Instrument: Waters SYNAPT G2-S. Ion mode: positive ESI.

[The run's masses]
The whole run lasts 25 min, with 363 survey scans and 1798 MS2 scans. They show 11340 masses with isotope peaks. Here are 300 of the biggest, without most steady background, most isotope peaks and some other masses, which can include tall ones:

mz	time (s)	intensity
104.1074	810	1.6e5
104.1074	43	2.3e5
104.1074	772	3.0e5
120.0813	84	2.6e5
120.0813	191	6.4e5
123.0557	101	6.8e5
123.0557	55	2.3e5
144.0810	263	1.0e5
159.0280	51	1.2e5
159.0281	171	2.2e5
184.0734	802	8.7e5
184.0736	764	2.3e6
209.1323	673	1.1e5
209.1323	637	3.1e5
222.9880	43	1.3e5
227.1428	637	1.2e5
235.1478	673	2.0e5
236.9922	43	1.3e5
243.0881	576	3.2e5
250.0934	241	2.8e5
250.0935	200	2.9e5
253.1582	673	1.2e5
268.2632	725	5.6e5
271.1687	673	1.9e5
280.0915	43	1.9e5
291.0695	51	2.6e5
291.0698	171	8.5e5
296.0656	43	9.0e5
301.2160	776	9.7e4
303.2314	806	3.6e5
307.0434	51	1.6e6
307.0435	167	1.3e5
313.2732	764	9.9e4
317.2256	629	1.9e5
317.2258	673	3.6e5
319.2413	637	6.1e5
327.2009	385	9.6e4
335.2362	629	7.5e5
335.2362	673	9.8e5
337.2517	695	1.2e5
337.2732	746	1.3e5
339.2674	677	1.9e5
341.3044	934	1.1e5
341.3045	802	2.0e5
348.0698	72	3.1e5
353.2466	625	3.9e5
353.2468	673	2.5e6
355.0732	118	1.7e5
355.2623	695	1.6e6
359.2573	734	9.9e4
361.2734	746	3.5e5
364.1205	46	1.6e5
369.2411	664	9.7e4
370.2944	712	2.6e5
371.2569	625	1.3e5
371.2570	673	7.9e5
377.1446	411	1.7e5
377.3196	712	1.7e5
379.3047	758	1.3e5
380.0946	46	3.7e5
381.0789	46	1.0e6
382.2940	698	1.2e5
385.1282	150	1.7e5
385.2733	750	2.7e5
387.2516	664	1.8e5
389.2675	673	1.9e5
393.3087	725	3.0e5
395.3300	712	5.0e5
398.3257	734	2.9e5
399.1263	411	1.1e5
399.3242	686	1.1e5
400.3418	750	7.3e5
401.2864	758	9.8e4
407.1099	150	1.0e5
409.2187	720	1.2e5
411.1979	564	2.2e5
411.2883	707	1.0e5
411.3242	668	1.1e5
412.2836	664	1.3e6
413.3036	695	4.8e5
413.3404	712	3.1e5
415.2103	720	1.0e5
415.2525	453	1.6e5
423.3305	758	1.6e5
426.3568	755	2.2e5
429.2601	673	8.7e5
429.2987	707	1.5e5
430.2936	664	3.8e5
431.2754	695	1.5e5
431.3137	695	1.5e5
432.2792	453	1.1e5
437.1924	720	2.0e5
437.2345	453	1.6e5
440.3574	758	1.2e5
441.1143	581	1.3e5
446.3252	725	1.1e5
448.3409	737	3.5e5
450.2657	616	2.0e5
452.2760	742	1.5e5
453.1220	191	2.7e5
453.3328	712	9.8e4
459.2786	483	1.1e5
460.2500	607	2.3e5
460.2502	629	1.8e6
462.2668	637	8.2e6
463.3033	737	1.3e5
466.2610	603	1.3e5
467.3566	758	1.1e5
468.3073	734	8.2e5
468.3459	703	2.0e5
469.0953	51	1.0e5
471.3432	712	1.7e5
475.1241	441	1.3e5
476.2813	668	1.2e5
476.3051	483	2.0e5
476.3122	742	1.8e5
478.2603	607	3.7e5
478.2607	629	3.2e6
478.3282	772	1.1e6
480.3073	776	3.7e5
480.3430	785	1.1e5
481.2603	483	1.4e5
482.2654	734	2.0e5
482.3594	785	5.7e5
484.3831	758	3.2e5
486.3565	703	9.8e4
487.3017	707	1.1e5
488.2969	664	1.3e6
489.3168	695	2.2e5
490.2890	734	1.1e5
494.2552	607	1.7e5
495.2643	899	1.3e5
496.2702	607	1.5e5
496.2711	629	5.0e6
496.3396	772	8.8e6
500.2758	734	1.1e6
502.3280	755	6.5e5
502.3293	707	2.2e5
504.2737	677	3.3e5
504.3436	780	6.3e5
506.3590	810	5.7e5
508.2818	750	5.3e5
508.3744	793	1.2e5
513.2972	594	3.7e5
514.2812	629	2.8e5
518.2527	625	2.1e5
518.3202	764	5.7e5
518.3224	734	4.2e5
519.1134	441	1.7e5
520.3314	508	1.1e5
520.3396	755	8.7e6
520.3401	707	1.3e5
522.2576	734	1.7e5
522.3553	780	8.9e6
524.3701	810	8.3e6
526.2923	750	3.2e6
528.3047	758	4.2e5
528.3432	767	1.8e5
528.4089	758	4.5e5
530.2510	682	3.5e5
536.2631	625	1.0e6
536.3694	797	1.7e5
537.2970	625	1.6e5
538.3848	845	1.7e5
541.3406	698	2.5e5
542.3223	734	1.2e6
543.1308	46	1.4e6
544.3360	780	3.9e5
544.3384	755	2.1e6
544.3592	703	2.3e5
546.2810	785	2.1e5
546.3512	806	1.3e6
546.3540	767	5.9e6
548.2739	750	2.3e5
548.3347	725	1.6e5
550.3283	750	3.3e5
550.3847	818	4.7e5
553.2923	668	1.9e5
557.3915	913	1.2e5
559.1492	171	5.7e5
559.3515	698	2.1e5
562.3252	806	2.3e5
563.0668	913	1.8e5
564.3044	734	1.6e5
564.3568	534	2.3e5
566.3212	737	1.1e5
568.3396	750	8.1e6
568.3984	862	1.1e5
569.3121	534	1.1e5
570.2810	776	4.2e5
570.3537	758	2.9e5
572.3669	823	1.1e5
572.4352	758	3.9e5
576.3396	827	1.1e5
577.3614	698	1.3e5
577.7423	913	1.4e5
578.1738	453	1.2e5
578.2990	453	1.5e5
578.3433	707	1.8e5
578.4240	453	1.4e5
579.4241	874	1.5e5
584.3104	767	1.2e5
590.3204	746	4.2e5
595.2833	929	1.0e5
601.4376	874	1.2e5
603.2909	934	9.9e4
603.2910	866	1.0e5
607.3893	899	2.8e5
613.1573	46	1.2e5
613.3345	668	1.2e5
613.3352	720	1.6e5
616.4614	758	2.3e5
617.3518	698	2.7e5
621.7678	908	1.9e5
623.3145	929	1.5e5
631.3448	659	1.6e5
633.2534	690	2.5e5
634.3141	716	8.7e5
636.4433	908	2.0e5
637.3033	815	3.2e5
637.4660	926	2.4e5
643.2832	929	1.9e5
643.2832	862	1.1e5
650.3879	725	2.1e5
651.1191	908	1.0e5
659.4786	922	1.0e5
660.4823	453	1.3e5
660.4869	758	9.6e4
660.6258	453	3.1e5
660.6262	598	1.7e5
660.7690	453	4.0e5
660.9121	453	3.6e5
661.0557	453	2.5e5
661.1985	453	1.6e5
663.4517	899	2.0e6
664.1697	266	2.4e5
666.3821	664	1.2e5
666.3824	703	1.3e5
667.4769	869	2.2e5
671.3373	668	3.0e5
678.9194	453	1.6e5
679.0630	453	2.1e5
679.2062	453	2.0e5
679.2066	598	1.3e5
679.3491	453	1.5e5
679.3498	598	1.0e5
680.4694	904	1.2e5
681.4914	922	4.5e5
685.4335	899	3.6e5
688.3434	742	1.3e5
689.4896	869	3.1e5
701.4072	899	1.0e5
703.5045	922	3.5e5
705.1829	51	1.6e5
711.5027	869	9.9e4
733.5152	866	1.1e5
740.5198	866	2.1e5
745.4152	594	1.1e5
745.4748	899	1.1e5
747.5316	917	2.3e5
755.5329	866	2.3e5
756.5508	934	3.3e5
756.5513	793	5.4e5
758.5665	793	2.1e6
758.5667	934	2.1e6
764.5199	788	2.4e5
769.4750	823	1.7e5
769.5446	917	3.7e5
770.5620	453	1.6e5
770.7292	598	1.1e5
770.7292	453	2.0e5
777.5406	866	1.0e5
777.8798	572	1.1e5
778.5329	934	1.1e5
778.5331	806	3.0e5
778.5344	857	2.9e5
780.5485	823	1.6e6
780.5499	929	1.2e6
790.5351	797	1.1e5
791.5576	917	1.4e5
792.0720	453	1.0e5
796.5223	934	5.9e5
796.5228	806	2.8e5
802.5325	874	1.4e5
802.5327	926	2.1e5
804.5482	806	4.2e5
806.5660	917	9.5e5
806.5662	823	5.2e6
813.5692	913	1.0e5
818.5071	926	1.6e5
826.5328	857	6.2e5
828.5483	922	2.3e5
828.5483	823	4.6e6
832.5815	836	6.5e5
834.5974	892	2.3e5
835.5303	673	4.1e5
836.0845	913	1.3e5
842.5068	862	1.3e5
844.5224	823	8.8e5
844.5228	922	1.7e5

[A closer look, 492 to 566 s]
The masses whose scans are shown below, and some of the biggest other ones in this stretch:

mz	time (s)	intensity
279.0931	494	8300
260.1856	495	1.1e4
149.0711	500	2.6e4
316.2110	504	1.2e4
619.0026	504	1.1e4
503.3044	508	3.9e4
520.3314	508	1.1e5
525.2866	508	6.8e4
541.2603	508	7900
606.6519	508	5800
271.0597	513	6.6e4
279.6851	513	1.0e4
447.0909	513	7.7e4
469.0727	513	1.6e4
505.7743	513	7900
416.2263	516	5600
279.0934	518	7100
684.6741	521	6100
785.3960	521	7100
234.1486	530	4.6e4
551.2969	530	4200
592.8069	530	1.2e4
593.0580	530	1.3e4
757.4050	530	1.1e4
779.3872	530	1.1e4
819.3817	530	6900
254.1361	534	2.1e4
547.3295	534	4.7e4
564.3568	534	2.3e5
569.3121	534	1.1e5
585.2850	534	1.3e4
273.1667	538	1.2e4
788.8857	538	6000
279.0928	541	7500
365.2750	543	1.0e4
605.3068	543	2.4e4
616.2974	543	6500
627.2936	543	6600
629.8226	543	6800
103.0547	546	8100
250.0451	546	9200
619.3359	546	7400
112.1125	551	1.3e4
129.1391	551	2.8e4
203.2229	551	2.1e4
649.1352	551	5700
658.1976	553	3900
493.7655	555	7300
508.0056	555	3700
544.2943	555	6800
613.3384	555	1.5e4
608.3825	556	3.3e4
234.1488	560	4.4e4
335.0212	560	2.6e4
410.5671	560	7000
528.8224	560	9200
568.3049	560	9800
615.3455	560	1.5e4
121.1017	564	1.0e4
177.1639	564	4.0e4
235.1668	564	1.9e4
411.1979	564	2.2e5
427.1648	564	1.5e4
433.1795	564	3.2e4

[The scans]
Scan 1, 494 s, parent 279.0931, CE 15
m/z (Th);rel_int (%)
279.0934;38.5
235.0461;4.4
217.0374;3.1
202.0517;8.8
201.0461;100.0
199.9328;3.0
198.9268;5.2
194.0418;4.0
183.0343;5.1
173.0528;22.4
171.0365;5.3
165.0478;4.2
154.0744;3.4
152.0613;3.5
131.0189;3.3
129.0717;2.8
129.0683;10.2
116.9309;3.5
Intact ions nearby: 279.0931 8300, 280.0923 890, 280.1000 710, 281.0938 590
Tentatively Triphenylphosphine oxide, O=P(c1ccccc1)(c1ccccc1)c1ccccc1 (C18H15OP, [M+H]+). Class: Benzene and substituted derivatives. A better scan would help confirm this.
Candidates for C18H15OP [M+H]+, with the chance of each:
- 0.51 Triphenylphosphine oxide, O=P(c1ccccc1)(c1ccccc1)c1ccccc1
- 0.06 5-phenyl-8,9-dihydrobenzo[b]phosphindole 5-oxide, O=P1(c2ccccc2)C2=C(CCC=C2)c2ccccc21
- 0.04 2-diphenylphosphanylphenol, Oc1ccccc1P(c1ccccc1)c1ccccc1
- 0.39 other
Peak formulas, by exact mass:
- m/z 165.0478 C9H10OP+
- m/z 201.0461 C12H10OP+ (loss of C6H6)
- m/z 279.0934 C18H16OP+ precursor

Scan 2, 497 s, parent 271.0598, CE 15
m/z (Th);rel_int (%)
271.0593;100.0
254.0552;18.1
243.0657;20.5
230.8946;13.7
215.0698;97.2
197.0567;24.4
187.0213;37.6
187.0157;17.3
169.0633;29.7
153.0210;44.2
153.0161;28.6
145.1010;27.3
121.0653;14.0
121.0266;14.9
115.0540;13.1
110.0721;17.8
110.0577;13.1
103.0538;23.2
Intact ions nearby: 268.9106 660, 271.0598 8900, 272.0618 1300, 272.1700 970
Losses from the precursor: CO to 243.0657. Small ions: 121.0653 C8H9O+, 115.0540 C9H7+, 103.0538 C8H7+.

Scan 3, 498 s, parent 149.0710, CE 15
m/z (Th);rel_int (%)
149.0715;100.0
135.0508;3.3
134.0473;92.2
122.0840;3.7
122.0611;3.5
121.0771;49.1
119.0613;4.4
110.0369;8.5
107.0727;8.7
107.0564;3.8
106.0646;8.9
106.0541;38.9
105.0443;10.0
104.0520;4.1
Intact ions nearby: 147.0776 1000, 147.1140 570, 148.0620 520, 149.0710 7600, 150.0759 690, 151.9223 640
Likely formula C8H8N2O ([M+H]+, ion C8H9N2O+).
Candidates for C8H8N2O [M+H]+, with the chance of each:
- 0.50 5-methyl-1,3-dihydrobenzimidazol-2-one, Cc1ccc2[nH]c(=O)[nH]c2c1
- 0.09 4-methyl-1,3-dihydrobenzimidazol-2-one, Cc1cccc2[nH]c(=O)[nH]c12
- 0.41 other
Peak formulas, by exact mass:
- m/z 105.0443 C6H5N2+ (loss of C2H4O)
- m/z 106.0646 C7H8N+ (loss of HNCO)
- m/z 119.0613 C7H7N2+ (loss of CH2O)
- m/z 121.0771 C7H9N2+ (loss of CO)
- m/z 134.0473 C7H6N2O+•
- m/z 149.0715 C8H9N2O+ precursor

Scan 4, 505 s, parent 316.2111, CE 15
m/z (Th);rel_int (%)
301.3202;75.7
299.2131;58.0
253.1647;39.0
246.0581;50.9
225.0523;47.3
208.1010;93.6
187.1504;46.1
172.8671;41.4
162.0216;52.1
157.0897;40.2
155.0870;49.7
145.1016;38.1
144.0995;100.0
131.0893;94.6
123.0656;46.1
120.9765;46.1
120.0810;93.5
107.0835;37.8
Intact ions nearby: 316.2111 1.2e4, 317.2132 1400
Best ion formula, uncertain: C16H30NO5+. The call may need more than this one scan. Some main peaks are unassigned, so the spectrum may be mixed.

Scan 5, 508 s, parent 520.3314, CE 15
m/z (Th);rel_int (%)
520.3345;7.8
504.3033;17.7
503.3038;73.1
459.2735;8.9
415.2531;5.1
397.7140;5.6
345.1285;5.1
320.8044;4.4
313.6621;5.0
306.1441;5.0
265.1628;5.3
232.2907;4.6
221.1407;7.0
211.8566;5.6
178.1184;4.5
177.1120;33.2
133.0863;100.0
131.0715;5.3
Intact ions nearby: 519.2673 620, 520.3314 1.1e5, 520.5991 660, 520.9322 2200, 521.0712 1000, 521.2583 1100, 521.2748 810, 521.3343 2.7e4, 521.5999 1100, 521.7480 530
[M+NH4]+ of C22H46O12, probably undecaethylene glycol, OCCOCCOCCOCCOCCOCCOCCOCCOCCOCCOCCO. A better scan would help confirm this.
Candidates for C22H46O12 [M+NH4]+, with the chance of each:
- 0.76 undecaethylene glycol, OCCOCCOCCOCCOCCOCCOCCOCCOCCOCCOCCO
- 0.24 other
Peak formulas, by exact mass:
- m/z 131.0715 C6H11O3+
- m/z 133.0863 C6H13O3+ from *CCOCCOCCO
- m/z 177.1120 C8H17O4+ from *CCOCCOCCOCCO
- m/z 415.2531 C18H39O10+ from *OCCOCCOCCOCCOCCOCCOCCOCCOCCO
- m/z 504.3033 C21H46NO12+ (loss of CH4)
- m/z 520.3345 C22H50NO12+ precursor

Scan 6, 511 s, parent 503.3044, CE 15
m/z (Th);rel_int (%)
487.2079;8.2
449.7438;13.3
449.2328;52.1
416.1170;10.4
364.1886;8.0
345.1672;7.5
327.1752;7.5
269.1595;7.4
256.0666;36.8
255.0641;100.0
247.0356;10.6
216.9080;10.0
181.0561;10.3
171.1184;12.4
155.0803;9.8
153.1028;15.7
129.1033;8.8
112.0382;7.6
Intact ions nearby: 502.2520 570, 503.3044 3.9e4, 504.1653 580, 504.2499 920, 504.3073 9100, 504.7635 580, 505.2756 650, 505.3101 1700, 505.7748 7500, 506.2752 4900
Appears at about the same time as scan 5, and together they fit one molecule, C22H46O12, as [M+NH4]+ there and [M+H]+ here. The ion is then C22H47O12+.

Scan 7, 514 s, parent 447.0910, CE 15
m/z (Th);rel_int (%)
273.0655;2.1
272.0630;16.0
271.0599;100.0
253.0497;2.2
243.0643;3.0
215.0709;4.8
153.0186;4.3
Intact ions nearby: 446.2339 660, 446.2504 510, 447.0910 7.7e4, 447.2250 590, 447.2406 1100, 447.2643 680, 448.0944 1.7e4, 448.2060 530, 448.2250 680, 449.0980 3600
Likely formula C21H18O11 ([M+H]+, ion C21H19O11+).
Candidates for C21H18O11 [M+H]+, with the chance of each:
- 0.16 O=C(O)C1OC(Oc2cc(O)c3c(=O)c(-c4ccc(O)cc4)coc3c2)C(O)C(O)C1O
- 0.84 other
Peak formulas, by exact mass:
- m/z 153.0186 C7H5O4+
- m/z 215.0709 C13H11O3+
- m/z 271.0599 C15H11O5+

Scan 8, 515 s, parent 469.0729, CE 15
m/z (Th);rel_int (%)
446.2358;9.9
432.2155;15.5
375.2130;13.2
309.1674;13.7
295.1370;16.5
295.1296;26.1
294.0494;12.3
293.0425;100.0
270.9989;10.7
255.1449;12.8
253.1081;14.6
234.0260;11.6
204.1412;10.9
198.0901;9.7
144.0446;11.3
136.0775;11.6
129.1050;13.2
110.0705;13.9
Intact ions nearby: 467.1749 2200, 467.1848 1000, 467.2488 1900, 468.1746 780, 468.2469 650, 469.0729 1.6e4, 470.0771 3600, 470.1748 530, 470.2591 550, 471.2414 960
Appears at about the same time as scan 7, and the two masses fit one molecule, C21H18O11, as [M+H]+ there and [M+Na]+ here. The ion is then C21H18NaO11+.

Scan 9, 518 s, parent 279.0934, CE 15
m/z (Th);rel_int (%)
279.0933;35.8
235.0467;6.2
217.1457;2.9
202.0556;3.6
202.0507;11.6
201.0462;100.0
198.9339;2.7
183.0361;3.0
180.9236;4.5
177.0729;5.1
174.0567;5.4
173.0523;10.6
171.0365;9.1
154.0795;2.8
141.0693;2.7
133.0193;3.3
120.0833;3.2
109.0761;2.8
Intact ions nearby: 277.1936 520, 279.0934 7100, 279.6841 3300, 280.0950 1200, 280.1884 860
Tentatively Triphenylphosphine oxide, O=P(c1ccccc1)(c1ccccc1)c1ccccc1 (C18H15OP, [M+H]+). Class: Benzene and substituted derivatives. A better scan would help confirm this. The spectrum may be mixed.
Candidates for C18H15OP [M+H]+, with the chance of each:
- 0.69 Triphenylphosphine oxide, O=P(c1ccccc1)(c1ccccc1)c1ccccc1
- 0.31 other
Peak formulas, by exact mass:
- m/z 201.0462 C12H10OP+ (loss of C6H6)
- m/z 279.0933 C18H16OP+ precursor

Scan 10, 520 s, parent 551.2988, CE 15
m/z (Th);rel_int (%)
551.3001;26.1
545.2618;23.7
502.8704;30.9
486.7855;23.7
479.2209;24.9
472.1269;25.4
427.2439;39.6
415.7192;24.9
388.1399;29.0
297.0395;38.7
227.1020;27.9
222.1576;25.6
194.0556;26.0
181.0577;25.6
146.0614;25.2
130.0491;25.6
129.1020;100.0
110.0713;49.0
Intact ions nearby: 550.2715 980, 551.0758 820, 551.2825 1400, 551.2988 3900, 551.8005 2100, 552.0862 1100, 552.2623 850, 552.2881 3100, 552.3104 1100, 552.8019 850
Small ions: 110.0713 C5H8N3+. The spectrum may be mixed.

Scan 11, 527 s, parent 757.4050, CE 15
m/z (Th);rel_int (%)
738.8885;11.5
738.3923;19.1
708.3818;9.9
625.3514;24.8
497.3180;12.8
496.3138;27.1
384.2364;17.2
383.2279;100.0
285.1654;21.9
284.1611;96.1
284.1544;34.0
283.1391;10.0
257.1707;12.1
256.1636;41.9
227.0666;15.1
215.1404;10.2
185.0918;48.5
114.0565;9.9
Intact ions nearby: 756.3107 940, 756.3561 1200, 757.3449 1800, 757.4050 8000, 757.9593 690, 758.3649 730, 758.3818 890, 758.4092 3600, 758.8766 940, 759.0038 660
Likely siloxane background ion. A better scan would help confirm this. The spectrum may be mixed.

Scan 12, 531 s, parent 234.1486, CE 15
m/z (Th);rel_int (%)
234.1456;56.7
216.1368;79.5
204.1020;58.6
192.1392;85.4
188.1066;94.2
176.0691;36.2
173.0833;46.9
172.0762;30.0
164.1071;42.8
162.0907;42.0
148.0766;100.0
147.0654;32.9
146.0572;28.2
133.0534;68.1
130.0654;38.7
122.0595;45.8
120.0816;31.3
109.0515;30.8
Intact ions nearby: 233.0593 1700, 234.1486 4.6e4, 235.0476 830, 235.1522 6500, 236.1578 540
Composition C14H20NO2+; not identified further. A better scan would help confirm this.
Peak formulas, by exact mass:
- m/z 120.0816 C8H10N+
- m/z 122.0595 C7H8NO+
- m/z 130.0654 C9H8N+
- m/z 133.0534 C8H7NO+•
- m/z 148.0766 C9H10NO+ (loss of C5H10O)
- m/z 164.1071 C10H14NO+ (loss of C4H6O)
- m/z 172.0762 C11H10NO+
- m/z 173.0833 C11H11NO+•
- m/z 192.1392 C12H18NO+ (loss of C2H2O)
- m/z 204.1020 C12H14NO2+ (loss of C2H6)

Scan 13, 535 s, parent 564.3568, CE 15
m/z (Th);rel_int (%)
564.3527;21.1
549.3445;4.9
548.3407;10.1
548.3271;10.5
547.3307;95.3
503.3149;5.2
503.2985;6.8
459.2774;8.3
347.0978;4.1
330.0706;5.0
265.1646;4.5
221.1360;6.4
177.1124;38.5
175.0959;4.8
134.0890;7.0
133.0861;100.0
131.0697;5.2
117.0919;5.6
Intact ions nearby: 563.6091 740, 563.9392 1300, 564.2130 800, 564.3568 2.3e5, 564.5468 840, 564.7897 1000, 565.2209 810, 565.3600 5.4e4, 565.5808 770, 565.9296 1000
[M+NH4]+ of C24H50O13, probably dodecaethylene glycol, OCCOCCOCCOCCOCCOCCOCCOCCOCCOCCOCCOCCO. A better scan would help confirm this.
Candidates for C24H50O13 [M+NH4]+, with the chance of each:
- 0.79 dodecaethylene glycol, OCCOCCOCCOCCOCCOCCOCCOCCOCCOCCOCCOCCO
- 0.21 other
Peak formulas, by exact mass:
- m/z 117.0919 C6H13O2+
- m/z 131.0697 C6H11O3+
- m/z 133.0861 C6H13O3+ from *CCOCCOCCO
- m/z 177.1124 C8H17O4+ from *CCOCCOCCOCCO
- m/z 265.1646 C12H25O6+ from *CCOCCOCCOCCOCCOCCO
- m/z 548.3271 C23H50NO13+ (loss of CH4)

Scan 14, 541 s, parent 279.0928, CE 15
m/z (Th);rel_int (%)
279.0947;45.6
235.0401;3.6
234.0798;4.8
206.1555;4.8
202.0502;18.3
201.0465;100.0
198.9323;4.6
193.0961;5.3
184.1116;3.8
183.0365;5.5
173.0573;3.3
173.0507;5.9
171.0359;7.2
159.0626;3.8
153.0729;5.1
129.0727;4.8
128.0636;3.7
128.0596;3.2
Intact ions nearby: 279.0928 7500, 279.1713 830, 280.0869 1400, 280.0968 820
Tentatively Triphenylphosphine oxide, O=P(c1ccccc1)(c1ccccc1)c1ccccc1 (C18H15OP, [M+H]+). A better scan would help confirm this.
Candidates for C18H15OP [M+H]+, with the chance of each:
- 0.69 Triphenylphosphine oxide, O=P(c1ccccc1)(c1ccccc1)c1ccccc1
- 0.31 other
Peak formulas, by exact mass:
- m/z 201.0465 C12H10OP+ (loss of C6H6)
- m/z 279.0947 C18H16OP+ precursor

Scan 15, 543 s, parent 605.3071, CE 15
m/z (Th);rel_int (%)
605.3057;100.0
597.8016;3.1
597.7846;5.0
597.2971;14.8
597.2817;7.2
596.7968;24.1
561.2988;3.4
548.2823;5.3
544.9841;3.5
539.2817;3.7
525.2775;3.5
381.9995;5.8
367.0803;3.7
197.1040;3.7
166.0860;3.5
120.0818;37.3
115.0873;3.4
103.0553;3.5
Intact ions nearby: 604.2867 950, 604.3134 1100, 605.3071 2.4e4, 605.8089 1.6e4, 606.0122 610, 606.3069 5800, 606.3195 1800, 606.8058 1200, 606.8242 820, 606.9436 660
Small ions: 120.0818 C8H10N+, 115.0873 C5H11N2O+, 103.0553 C8H7+. The spectrum may be mixed.

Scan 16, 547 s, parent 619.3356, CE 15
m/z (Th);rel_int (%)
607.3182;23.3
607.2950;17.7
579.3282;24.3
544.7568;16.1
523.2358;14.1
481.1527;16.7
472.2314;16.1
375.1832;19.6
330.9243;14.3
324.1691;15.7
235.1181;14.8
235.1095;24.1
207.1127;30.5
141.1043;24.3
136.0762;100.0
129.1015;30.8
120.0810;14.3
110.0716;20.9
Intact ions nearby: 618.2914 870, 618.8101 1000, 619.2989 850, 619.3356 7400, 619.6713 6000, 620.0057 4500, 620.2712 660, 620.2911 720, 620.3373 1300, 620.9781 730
Small ions: 136.0762 C8H10NO+, 120.0810 C8H10N+, 110.0716 C5H8N3+. The spectrum may be mixed.

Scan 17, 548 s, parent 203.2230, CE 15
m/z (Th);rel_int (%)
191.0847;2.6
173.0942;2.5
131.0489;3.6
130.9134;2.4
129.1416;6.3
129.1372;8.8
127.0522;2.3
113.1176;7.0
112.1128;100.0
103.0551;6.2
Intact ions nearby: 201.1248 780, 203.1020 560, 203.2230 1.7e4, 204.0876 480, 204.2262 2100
Best ion formula, uncertain: C10H27N4+. Some main peaks are unassigned, so the spectrum may be mixed.

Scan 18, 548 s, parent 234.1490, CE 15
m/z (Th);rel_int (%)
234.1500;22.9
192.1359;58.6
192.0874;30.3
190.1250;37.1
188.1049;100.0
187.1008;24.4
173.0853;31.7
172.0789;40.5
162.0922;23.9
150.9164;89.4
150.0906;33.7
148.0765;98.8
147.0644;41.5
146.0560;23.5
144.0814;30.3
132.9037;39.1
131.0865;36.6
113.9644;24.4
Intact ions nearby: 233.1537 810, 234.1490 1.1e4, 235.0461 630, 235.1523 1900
Composition C14H20NO2+; not identified further. A better scan would help confirm this. Some main peaks are unassigned, so the spectrum may be mixed.

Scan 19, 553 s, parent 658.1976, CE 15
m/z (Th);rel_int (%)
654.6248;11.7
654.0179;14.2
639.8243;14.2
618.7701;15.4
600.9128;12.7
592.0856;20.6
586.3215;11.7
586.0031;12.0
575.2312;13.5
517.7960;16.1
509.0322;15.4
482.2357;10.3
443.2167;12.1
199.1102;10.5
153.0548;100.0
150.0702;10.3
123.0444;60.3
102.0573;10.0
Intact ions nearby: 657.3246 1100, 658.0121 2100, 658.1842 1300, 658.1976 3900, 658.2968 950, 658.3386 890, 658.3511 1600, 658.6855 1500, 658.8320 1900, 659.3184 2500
Small ions: 123.0444 C7H7O2+. Candidate ion formulas, none certain: C36H33N3NaO6S+, score 0.09. The spectrum may be mixed.

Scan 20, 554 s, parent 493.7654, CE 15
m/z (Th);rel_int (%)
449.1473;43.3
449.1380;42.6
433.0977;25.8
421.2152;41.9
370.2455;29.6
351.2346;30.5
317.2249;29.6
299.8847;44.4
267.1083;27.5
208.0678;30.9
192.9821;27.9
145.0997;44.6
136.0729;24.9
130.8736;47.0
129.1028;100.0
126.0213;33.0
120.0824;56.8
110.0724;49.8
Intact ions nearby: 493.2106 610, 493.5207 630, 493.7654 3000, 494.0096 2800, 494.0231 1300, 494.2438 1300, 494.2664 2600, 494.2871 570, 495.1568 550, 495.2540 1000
Small ions: 129.1028 C6H13N2O+. The spectrum may be mixed.

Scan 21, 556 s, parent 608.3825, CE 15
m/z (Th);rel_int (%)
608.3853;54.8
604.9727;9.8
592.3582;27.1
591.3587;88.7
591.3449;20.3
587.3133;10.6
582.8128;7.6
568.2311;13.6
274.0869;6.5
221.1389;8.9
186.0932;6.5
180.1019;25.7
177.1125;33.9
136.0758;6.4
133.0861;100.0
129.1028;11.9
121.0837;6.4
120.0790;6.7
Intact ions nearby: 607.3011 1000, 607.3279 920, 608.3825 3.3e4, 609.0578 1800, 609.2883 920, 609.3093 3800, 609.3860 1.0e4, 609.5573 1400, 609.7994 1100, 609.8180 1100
Best ion formula, uncertain: C26H58NO14+.
Peak formulas, by exact mass:
- m/z 133.0861 C6H13O3+
- m/z 177.1125 C8H17O4+
- m/z 180.1019 C10H14NO2+
- m/z 221.1389 C10H21O5+
- m/z 591.3587 C26H55O14+ (loss of NH3)
- m/z 592.3582 C25H54NO14+ (loss of CH4)
- m/z 608.3853 C26H58NO14+ precursor

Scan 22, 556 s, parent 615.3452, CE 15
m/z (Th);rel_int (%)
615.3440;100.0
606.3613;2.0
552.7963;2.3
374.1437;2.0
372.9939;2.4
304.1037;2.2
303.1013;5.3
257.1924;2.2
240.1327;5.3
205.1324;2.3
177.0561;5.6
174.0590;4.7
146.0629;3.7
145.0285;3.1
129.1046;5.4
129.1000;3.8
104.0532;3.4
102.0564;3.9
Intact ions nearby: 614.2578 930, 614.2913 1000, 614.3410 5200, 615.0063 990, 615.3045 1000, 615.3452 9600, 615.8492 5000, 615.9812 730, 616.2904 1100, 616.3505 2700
Unassigned. The spectrum may be mixed.

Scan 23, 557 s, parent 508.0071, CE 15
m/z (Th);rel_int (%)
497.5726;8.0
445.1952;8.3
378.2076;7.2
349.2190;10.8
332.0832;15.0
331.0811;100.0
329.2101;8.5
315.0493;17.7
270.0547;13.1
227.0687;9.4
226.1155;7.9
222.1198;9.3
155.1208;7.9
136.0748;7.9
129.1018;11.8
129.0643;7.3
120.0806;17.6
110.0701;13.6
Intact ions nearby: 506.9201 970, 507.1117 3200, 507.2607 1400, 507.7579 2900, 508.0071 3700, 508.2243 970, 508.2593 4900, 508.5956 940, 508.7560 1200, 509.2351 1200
Small ions: 120.0806 C8H10N+. The spectrum may be mixed.

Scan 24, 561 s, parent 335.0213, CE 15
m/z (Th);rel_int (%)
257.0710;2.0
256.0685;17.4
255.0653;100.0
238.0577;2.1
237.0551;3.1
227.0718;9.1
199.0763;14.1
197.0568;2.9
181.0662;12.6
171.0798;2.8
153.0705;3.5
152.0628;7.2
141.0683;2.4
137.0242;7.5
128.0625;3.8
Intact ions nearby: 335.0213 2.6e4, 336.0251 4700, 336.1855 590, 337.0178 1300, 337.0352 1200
Likely formula C15H10O7S ([M+H]+, ion C15H11O7S+).
Candidates for C15H10O7S [M+H]+, with the chance of each:
- 0.19 [3-(4-hydroxyphenyl)-4-oxochromen-7-yl] hydrogen sulfate, O=c1c(-c2ccc(O)cc2)coc2cc(OS(=O)(=O)O)ccc12
- 0.12 Daidzein 4'-sulfate, O=c1c(-c2ccc(OS(=O)(=O)O)cc2)coc2cc(O)ccc12
- 0.69 other
Peak formulas, by exact mass:
- m/z 137.0242 C7H5O3+
- m/z 181.0662 C13H9O+
- m/z 199.0763 C13H11O2+
- m/z 227.0718 C14H11O3+
- m/z 255.0653 C15H11O4+ (loss of SO3)

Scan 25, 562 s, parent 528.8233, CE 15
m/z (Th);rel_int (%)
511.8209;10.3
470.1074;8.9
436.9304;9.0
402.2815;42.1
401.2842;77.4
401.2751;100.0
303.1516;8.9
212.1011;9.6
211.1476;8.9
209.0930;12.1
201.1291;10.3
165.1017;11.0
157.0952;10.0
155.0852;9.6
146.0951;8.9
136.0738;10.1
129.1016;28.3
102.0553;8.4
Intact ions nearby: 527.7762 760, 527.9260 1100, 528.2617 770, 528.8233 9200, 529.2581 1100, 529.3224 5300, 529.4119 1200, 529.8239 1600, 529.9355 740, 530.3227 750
Small ions: 155.0852 C12H11+, 102.0553 C4H8NO2+. The spectrum may be mixed.

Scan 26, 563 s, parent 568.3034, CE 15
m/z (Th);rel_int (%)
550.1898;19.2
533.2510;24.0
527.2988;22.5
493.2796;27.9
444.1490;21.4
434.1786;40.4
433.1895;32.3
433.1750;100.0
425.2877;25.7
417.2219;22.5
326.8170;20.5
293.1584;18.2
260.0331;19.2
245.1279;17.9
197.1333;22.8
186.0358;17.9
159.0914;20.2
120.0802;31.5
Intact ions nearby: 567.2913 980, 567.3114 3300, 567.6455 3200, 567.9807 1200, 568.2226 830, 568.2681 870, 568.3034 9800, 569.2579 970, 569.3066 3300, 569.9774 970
Small ions: 159.0914 C10H11N2+. The spectrum may be mixed.

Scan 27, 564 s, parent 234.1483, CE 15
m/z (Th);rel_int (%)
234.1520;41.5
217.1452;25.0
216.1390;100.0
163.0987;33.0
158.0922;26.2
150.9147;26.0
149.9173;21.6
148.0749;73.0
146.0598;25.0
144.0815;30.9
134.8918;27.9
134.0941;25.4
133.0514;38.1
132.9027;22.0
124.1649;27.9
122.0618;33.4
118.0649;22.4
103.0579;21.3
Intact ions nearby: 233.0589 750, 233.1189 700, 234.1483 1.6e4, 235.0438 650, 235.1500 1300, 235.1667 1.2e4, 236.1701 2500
Composition C14H20NO2+; not identified further. A better scan would help confirm this. Some main peaks are unassigned, so the spectrum may be mixed.

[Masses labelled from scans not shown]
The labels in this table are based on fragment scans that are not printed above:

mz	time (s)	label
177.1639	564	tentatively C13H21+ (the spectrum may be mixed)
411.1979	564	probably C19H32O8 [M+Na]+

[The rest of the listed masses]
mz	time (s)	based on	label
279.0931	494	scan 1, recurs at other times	tentatively Triphenylphosphine oxide, C18H15OP [M+H]+, usually a lab contaminant (perhaps background, or a peak's tail)
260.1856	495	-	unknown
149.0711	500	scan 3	probably C8H8N2O [M+H]+
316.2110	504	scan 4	tentatively C16H30NO5+ (the spectrum may be mixed)
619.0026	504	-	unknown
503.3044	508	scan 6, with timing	probably [M+H]+ of the molecule that gives 520.3314 (likely undecaethylene glycol), usually a lab contaminant
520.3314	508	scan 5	likely undecaethylene glycol, C22H46O12 [M+NH4]+, usually a lab contaminant
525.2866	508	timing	probably [M+Na]+ of the molecule that gives 520.3314 (likely undecaethylene glycol), usually a lab contaminant
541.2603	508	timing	probably [M+K]+ of the molecule that gives 520.3314 (likely undecaethylene glycol), usually a lab contaminant
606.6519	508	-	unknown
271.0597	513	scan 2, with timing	probably an in-source fragment of the molecule that gives 447.0909 (C21H18O11)
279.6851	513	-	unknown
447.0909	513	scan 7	probably C21H18O11 [M+H]+
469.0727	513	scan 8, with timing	probably [M+Na]+ of the molecule that gives 447.0909 (C21H18O11)
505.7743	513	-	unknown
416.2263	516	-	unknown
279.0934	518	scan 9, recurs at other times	tentatively Triphenylphosphine oxide, C18H15OP [M+H]+ (the spectrum may be mixed), usually a lab contaminant (perhaps background, or a peak's tail)
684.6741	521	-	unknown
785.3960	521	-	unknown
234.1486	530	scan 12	probably C14H20NO2+
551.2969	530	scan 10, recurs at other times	unknown (perhaps background, or a peak's tail)
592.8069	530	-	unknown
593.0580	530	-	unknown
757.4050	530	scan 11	probably a siloxane background ion
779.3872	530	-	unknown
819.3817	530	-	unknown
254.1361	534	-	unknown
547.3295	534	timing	probably [M+H]+ of the molecule that gives 564.3568 (likely dodecaethylene glycol), usually a lab contaminant
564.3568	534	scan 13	likely dodecaethylene glycol, C24H50O13 [M+NH4]+, usually a lab contaminant
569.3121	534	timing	probably [M+Na]+ of the molecule that gives 564.3568 (likely dodecaethylene glycol), usually a lab contaminant
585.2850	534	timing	probably [M+K]+ of the molecule that gives 564.3568 (likely dodecaethylene glycol), usually a lab contaminant
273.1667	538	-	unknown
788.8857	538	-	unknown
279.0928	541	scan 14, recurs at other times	tentatively Triphenylphosphine oxide, C18H15OP [M+H]+, usually a lab contaminant (perhaps background, or a peak's tail)
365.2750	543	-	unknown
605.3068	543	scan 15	unknown
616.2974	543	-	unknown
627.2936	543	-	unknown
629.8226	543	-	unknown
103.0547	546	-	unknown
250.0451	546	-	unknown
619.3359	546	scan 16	unknown
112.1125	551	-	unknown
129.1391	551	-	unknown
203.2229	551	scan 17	tentatively C10H27N4+ (the spectrum may be mixed)
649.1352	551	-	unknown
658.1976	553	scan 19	unknown
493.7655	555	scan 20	unknown
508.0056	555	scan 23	unknown
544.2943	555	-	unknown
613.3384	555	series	likely a PEG-type polymer or detergent, in a series 44.026 Da apart in neutral mass
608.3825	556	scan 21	tentatively C26H58NO14+
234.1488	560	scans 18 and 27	probably C14H20NO2+ (the spectrum may be mixed)
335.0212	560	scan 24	probably C15H10O7S [M+H]+
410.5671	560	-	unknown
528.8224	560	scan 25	unknown
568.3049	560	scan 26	unknown
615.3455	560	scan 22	unknown
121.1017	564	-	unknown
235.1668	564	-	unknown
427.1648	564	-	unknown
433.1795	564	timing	probably [M+2Na-H]+ of the molecule that gives 411.1979 (C19H32O8)

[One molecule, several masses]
- At 508 s, 4 masses probably come from one molecule, likely undecaethylene glycol (C22H46O12), usually a lab contaminant: 520.3314 [M+NH4]+, 503.3044 [M+H]+, 525.2866 [M+Na]+ and 541.2603 [M+K]+.
- At 513 s, 3 masses probably come from one molecule, C21H18O11: 447.0909 [M+H]+, 469.0727 [M+Na]+ and 271.0597 fragment.
- At 534 s, 4 masses probably come from one molecule, likely dodecaethylene glycol (C24H50O13), usually a lab contaminant: 564.3568 [M+NH4]+, 547.3295 [M+H]+, 569.3121 [M+Na]+ and 585.2850 [M+K]+.
- At 564 s, 2 masses probably come from one molecule, C19H32O8: 411.1979 [M+Na]+ and 433.1795 [M+2Na-H]+.